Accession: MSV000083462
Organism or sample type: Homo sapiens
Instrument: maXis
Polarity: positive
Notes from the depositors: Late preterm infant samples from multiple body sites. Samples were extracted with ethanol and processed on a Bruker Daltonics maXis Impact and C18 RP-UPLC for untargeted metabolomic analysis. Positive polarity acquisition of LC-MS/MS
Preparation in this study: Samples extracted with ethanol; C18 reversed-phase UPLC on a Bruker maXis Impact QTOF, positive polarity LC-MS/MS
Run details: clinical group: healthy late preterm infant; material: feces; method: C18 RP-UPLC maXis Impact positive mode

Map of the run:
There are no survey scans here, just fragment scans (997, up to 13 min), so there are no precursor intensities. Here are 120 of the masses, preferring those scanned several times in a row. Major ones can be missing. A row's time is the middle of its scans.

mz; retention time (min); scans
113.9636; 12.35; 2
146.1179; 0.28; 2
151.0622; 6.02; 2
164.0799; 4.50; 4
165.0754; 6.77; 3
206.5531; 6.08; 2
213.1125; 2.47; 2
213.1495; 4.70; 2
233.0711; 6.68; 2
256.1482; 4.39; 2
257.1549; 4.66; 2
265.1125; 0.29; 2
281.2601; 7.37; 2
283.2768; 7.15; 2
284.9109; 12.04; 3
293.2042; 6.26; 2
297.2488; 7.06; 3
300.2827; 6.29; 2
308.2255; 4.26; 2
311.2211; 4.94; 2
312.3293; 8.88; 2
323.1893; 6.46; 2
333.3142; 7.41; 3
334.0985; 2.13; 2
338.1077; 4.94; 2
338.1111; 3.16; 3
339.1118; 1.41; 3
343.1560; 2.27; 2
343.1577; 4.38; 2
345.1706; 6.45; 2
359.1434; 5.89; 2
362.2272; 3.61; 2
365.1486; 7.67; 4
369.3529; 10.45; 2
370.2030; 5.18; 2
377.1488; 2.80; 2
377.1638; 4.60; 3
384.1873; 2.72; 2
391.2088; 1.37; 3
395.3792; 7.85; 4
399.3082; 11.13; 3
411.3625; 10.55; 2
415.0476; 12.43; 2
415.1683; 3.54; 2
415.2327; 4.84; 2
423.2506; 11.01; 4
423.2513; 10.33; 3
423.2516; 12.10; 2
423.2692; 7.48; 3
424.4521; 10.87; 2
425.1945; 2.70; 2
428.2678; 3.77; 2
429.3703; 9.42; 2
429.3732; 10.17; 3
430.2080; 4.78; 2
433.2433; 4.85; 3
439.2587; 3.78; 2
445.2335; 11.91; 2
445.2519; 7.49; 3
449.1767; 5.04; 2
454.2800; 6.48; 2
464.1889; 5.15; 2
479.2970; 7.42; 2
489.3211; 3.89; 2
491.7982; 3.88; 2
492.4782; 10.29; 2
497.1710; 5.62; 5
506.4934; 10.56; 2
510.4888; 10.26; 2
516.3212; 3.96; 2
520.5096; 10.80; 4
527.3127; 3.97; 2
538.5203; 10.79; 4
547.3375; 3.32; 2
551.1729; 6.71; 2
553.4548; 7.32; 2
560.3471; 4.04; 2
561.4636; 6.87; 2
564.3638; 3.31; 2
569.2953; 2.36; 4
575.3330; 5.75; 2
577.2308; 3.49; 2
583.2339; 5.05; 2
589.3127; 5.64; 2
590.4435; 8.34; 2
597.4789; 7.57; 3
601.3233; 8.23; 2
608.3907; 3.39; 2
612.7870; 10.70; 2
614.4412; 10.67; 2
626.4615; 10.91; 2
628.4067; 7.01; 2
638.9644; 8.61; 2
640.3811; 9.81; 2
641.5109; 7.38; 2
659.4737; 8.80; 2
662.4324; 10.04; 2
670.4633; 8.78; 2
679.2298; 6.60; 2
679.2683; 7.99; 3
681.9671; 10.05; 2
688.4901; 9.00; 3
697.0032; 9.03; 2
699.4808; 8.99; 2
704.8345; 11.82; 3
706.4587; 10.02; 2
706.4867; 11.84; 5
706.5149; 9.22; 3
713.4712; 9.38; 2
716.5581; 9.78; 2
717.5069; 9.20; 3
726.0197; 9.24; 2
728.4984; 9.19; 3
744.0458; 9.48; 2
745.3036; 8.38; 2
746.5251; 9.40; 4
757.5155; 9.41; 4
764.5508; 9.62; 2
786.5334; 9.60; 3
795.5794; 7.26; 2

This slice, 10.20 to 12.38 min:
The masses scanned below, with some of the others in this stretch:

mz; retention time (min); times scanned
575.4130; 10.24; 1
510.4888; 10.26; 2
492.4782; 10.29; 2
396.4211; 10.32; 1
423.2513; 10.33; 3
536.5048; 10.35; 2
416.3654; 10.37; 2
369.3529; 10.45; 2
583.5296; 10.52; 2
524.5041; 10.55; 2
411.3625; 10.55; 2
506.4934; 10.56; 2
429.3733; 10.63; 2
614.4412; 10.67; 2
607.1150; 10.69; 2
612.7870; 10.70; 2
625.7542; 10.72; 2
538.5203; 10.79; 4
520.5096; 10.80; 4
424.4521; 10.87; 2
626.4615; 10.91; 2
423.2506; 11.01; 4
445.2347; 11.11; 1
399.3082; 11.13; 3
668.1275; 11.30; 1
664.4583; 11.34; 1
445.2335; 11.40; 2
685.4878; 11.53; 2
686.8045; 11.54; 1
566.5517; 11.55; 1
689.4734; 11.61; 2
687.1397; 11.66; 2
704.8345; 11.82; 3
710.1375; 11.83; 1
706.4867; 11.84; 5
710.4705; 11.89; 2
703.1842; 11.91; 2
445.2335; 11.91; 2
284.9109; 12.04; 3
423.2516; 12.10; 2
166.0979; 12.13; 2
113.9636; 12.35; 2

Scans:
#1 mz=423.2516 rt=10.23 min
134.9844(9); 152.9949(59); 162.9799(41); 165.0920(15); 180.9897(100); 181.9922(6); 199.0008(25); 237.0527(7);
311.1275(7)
C20H40O7P+; most likely C20H39O7P as [M+H]+. No structure assigned. A better scan would help confirm this. Estimated probability 0.83.
Fragment ions:
- 311.1275 = C12H24O7P+ loss of C8H16
- 237.0527 = C8H14O6P+ loss of C12H26O
- 199.0008 = C4H8O7P+
- 180.9897 = C4H6O6P+
- 165.0920 = C10H13O2+
- 162.9799 = C4H4O5P+
- 152.9949 = C3H6O5P+
- 134.9844 = C3H4O4P+
Ranked candidates for C20H39O7P [M+H]+:
- dibutyl 2-dibutoxyphosphorylbutanedioate, CCCCOC(=O)CC(C(=O)OCCCC)P(=O)(OCCCC)OCCCC (0.30)
- (1,4-dioctoxy-1,4-dioxobutan-2-yl)phosphonic acid, CCCCCCCCOC(=O)CC(C(=O)OCCCCCCCC)P(=O)(O)O (0.11)
- none of these (0.59)

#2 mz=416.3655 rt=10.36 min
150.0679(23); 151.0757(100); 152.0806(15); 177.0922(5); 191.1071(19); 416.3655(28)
Formula candidates: C26H46N3O+ 0.50. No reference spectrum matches.

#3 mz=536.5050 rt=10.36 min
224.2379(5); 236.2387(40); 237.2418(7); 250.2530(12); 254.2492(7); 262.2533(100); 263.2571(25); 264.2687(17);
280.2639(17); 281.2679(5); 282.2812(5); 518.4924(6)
C34H66NO3+; most likely C34H65NO3 as [M+H]+. No structure assigned. A better scan would help confirm this. Estimated probability 0.80.
Fragment ions:
- 518.4924 = C34H64NO2+ loss of H2O
- 282.2812 = C18H36NO+
- 280.2639 = C18H34NO+
- 264.2687 = C18H34N+
- 262.2533 = C18H32N+
- 254.2492 = C16H32NO+
- 250.2530 = C17H32N+
- 236.2387 = C16H30N+
- 224.2379 = C15H30N+

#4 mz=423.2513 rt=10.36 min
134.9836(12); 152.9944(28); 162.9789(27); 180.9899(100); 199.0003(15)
Tentatively dibutyl 2-dibutoxyphosphorylbutanedioate, CCCCOC(=O)CC(C(=O)OCCCC)P(=O)(OCCCC)OCCCC (C20H39O7P, [M+H]+). Estimated probability 0.64. Class: Organic phosphonic acids and derivatives.
Fragment ions:
- 199.0003 = C4H8O7P+
- 180.9899 = C4H6O6P+
- 162.9789 = C4H4O5P+
- 152.9944 = C3H6O5P+
- 134.9836 = C3H4O4P+
Ranked candidates for C20H39O7P [M+H]+:
- dibutyl 2-dibutoxyphosphorylbutanedioate, CCCCOC(=O)CC(C(=O)OCCCC)P(=O)(OCCCC)OCCCC (0.64)
- none of these (0.36)

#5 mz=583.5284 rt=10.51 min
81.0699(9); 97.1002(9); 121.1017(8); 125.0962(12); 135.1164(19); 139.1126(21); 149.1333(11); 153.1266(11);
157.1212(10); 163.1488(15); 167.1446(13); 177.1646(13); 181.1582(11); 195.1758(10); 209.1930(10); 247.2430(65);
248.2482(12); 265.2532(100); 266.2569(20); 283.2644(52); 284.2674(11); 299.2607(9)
[M+H]+ of C36H70O5; a weak lead is 12-(12-hydroxyoctadecanoyloxy)octadecanoic acid, CCCCCCC(O)CCCCCCCCCCC(=O)OC(CCCCCC)CCCCCCCCCCC(=O)O or something close to it. Estimated probability 0.51. Class: Fatty Acyls.
Fragment ions:
- 299.2607 = C18H35O3+
- 283.2644 = C18H35O2+
- 265.2532 = C18H33O+
- 247.2430 = C18H31+
- 195.1758 = C13H23O+
- 181.1582 = C12H21O+
- 177.1646 = C13H21+
- 167.1446 = C11H19O+
- 163.1488 = C12H19+
- 157.1212 = C9H17O2+
- 153.1266 = C10H17O+
- 149.1333 = C11H17+
- 139.1126 = C9H15O+
- 135.1164 = C10H15+
- 125.0962 = C8H13O+
- 121.1017 = C9H13+
- 97.1002 = C7H13+
- 81.0699 = C6H9+
Ranked candidates for C36H70O5 [M+H]+:
- 12-(12-hydroxyoctadecanoyloxy)octadecanoic acid, CCCCCCC(O)CCCCCCCCCCC(=O)OC(CCCCCC)CCCCCCCCCCC(=O)O (0.23)
- 12-(7-hydroxyoctadecanoyloxy)octadecanoic acid, CCCCCCCCCCCC(O)CCCCCC(=O)OC(CCCCCC)CCCCCCCCCCC(=O)O (0.08)
- 2-(12-hydroxyoctadecanoyloxy)octadecanoic acid, CCCCCCCCCCCCCCCCC(OC(=O)CCCCCCCCCCC(O)CCCCCC)C(=O)O (0.08)
- 2-(18-hydroxyoctadecanoyloxy)octadecanoic acid, CCCCCCCCCCCCCCCCC(OC(=O)CCCCCCCCCCCCCCCCCO)C(=O)O (0.04)
- none of these (0.57)

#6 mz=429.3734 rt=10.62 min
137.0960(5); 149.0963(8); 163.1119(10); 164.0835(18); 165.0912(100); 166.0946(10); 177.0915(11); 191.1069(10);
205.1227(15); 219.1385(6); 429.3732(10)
C29H49O2+; most likely C29H48O2 as [M+H]+. No structure assigned. Estimated probability 0.74. Class: Prenol lipids.
Fragment ions:
- 429.3732 = C29H49O2+ (precursor)
- 219.1385 = C14H19O2+
- 205.1227 = C13H17O2+
- 191.1069 = C12H15O2+
- 177.0915 = C11H13O2+
- 165.0912 = C10H13O2+
- 163.1119 = C11H15O+
- 149.0963 = C10H13O+
- 137.0960 = C9H13O+

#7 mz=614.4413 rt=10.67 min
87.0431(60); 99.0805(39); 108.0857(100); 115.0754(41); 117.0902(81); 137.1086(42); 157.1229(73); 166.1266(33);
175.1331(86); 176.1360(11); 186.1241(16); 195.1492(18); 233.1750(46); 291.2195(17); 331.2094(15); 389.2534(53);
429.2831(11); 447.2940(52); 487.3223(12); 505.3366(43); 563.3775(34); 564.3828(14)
By mass alone: 137.1086 C8H13N2+, 87.0431 C4H7O2+. No formula scored well. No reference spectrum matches.

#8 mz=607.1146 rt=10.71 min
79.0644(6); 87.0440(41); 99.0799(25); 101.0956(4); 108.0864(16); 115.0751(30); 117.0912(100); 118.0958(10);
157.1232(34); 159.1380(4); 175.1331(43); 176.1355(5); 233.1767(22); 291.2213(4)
By mass alone: 87.0440 C4H7O2+. No formula scored well. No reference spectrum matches.

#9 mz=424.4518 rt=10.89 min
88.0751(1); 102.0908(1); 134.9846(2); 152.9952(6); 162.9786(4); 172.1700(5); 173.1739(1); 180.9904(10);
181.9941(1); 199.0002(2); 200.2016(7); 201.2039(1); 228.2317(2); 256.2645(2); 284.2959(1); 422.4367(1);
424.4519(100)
Composition C28H58NO+; not identified further. A better scan would help confirm this.

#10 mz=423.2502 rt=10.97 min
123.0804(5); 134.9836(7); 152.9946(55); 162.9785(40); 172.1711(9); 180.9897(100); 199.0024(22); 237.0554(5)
Tentatively dibutyl 2-dibutoxyphosphorylbutanedioate, CCCCOC(=O)CC(C(=O)OCCCC)P(=O)(OCCCC)OCCCC (C20H39O7P, [M+H]+). Estimated probability 0.63. Class: Organic phosphonic acids and derivatives.
Fragment ions:
- 180.9897 = C4H6O6P+
- 162.9785 = C4H4O5P+
- 152.9946 = C3H6O5P+
- 134.9836 = C3H4O4P+
- 123.0804 = C8H11O+
Ranked candidates for C20H39O7P [M+H]+:
- dibutyl 2-dibutoxyphosphorylbutanedioate, CCCCOC(=O)CC(C(=O)OCCCC)P(=O)(OCCCC)OCCCC (0.63)
- none of these (0.37)

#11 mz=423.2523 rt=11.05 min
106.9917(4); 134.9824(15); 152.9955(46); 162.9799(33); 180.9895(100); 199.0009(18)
Tentatively dibutyl 2-dibutoxyphosphorylbutanedioate, CCCCOC(=O)CC(C(=O)OCCCC)P(=O)(OCCCC)OCCCC (C20H39O7P, [M+H]+). A better scan would help confirm this. Estimated probability 0.58.
Fragment ions:
- 199.0009 = C4H8O7P+
- 180.9895 = C4H6O6P+
- 162.9799 = C4H4O5P+
- 152.9955 = C3H6O5P+
Ranked candidates for C20H39O7P [M+H]+:
- dibutyl 2-dibutoxyphosphorylbutanedioate, CCCCOC(=O)CC(C(=O)OCCCC)P(=O)(OCCCC)OCCCC (0.58)
- none of these (0.42)

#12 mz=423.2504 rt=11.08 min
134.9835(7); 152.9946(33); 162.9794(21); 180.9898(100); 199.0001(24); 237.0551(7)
Tentatively dibutyl 2-dibutoxyphosphorylbutanedioate, CCCCOC(=O)CC(C(=O)OCCCC)P(=O)(OCCCC)OCCCC (C20H39O7P, [M+H]+). Estimated probability 0.63. Class: Organic phosphonic acids and derivatives.
Fragment ions:
- 237.0551 = C8H14O6P+ loss of C12H26O
- 199.0001 = C4H8O7P+
- 180.9898 = C4H6O6P+
- 162.9794 = C4H4O5P+
- 152.9946 = C3H6O5P+
- 134.9835 = C3H4O4P+
Ranked candidates for C20H39O7P [M+H]+:
- dibutyl 2-dibutoxyphosphorylbutanedioate, CCCCOC(=O)CC(C(=O)OCCCC)P(=O)(OCCCC)OCCCC (0.63)
- none of these (0.37)

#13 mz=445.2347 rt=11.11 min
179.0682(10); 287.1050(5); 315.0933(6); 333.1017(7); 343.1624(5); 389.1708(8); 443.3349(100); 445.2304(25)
Composition C20H39NaO7P+; not identified further. Another ion of the same compound would help confirm this. Some main peaks are unassigned, so the spectrum may be mixed.

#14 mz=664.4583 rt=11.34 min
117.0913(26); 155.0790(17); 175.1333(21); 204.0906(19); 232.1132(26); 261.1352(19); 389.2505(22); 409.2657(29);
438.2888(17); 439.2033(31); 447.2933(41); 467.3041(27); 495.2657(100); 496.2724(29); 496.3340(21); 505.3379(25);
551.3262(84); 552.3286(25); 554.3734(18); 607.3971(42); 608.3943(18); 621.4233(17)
[M+H]+ of C42H63O4P; a weak lead is Tris(2,4-di-tert-butylphenyl)phosphate, CC(C)(C)c1ccc(OP(=O)(Oc2ccc(C(C)(C)C)cc2C(C)(C)C)Oc2ccc(C(C)(C)C)cc2C(C)(C)C)c(C(C)(C)C)c1 or something close to it. The selected precursor is its M+1 isotope peak. Estimated probability 0.52.

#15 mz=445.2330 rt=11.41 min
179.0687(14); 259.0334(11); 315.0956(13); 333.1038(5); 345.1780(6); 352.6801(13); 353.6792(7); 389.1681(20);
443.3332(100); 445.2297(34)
Best ion formula, uncertain: C20H39NaO7P+.

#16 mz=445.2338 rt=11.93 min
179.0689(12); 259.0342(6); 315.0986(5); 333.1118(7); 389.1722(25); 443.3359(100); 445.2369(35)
Best ion formula, uncertain: C20H39NaO7P+. Some main peaks are unassigned, so the spectrum may be mixed.

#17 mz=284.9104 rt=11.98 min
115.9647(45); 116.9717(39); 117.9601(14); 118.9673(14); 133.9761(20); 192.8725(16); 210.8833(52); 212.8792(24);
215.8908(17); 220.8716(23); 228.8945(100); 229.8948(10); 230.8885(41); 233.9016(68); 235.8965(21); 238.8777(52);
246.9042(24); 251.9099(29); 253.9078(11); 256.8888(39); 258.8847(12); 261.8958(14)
Reads as inorganic or metal-containing ion. Estimated probability 0.80.

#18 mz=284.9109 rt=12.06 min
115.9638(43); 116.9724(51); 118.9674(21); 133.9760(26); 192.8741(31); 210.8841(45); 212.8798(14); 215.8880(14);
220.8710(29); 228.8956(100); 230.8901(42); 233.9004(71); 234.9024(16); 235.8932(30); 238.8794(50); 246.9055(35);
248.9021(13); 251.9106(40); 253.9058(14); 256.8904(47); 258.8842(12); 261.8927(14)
Reads as inorganic or metal-containing ion. Estimated probability 0.80.

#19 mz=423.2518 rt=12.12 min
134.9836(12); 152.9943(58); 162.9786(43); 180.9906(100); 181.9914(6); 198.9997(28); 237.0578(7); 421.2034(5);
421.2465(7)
Tentatively dibutyl 2-dibutoxyphosphorylbutanedioate, CCCCOC(=O)CC(C(=O)OCCCC)P(=O)(OCCCC)OCCCC (C20H39O7P, [M+H]+). A better scan would help confirm this. Estimated probability 0.58.
Fragment ions:
- 198.9997 = C4H8O7P+
- 180.9906 = C4H6O6P+
- 162.9786 = C4H4O5P+
- 152.9943 = C3H6O5P+
- 134.9836 = C3H4O4P+
Ranked candidates for C20H39O7P [M+H]+:
- dibutyl 2-dibutoxyphosphorylbutanedioate, CCCCOC(=O)CC(C(=O)OCCCC)P(=O)(OCCCC)OCCCC (0.58)
- none of these (0.42)

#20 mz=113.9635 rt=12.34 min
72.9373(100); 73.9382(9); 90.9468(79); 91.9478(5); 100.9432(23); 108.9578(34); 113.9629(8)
Reads as inorganic or metal-containing ion. Estimated probability 0.80.

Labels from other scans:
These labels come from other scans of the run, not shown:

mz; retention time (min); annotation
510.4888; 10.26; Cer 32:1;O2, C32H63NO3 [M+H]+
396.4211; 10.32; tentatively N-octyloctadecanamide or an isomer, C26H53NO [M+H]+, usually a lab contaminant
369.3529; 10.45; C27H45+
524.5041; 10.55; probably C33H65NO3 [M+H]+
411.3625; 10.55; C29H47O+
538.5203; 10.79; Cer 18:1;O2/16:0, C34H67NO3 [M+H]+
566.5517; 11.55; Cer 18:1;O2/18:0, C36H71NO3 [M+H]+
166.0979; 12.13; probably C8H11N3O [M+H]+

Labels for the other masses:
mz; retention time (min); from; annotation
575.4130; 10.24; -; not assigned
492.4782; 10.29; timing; probably [M+H-H2O]+ of the molecule that gives 510.4888 (Cer 32:1;O2)
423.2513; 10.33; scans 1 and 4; tentatively dibutyl 2-dibutoxyphosphorylbutanedioate, C20H39O7P [M+H]+, usually a lab contaminant
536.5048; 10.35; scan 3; probably C34H65NO3 [M+H]+
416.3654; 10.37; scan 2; not assigned
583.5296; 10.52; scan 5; tentatively 12-(12-hydroxyoctadecanoyloxy)octadecanoic acid or an isomer, C36H70O5 [M+H]+, usually a lab contaminant
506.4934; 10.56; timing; probably [M+H-H2O]+ of the molecule that gives 524.5041 (C33H65NO3)
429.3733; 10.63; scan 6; probably C29H48O2 [M+H]+
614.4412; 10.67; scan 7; not assigned
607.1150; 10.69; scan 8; not assigned
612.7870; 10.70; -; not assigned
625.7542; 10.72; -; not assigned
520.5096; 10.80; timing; probably [M+H-H2O]+ of the molecule that gives 538.5203 (Cer 18:1;O2/16:0)
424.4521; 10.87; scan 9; probably C28H58NO+
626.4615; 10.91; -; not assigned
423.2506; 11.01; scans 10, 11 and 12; tentatively dibutyl 2-dibutoxyphosphorylbutanedioate, C20H39O7P [M+H]+, usually a lab contaminant
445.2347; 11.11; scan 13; probably C20H39NaO7P+ (the spectrum may be mixed)
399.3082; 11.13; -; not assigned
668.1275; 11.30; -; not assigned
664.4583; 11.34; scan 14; perhaps an isotope peak of C42H64O4P+
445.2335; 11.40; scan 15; tentatively C20H39NaO7P+
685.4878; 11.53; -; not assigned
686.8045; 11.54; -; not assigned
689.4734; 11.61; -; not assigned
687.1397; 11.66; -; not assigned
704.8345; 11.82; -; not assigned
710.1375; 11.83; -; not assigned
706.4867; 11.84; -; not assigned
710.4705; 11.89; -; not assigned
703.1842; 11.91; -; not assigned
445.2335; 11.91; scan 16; tentatively C20H39NaO7P+ (the spectrum may be mixed)
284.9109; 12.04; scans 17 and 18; probably an inorganic or metal-containing ion
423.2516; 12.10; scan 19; tentatively dibutyl 2-dibutoxyphosphorylbutanedioate, C20H39O7P [M+H]+, usually a lab contaminant
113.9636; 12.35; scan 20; probably an inorganic or metal-containing ion

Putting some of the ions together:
- At 10.26 min, 2 masses probably come from one molecule, Cer 32:1;O2 (C32H63NO3): 510.4888 [M+H]+ and 492.4782 [M+H-H2O]+.
- At 10.55 min, 2 masses probably come from one molecule, C33H65NO3: 524.5041 [M+H]+ and 506.4934 [M+H-H2O]+.
- At 10.79 min, 2 masses probably come from one molecule, Cer 18:1;O2/16:0 (C34H67NO3): 538.5203 [M+H]+ and 520.5096 [M+H-H2O]+.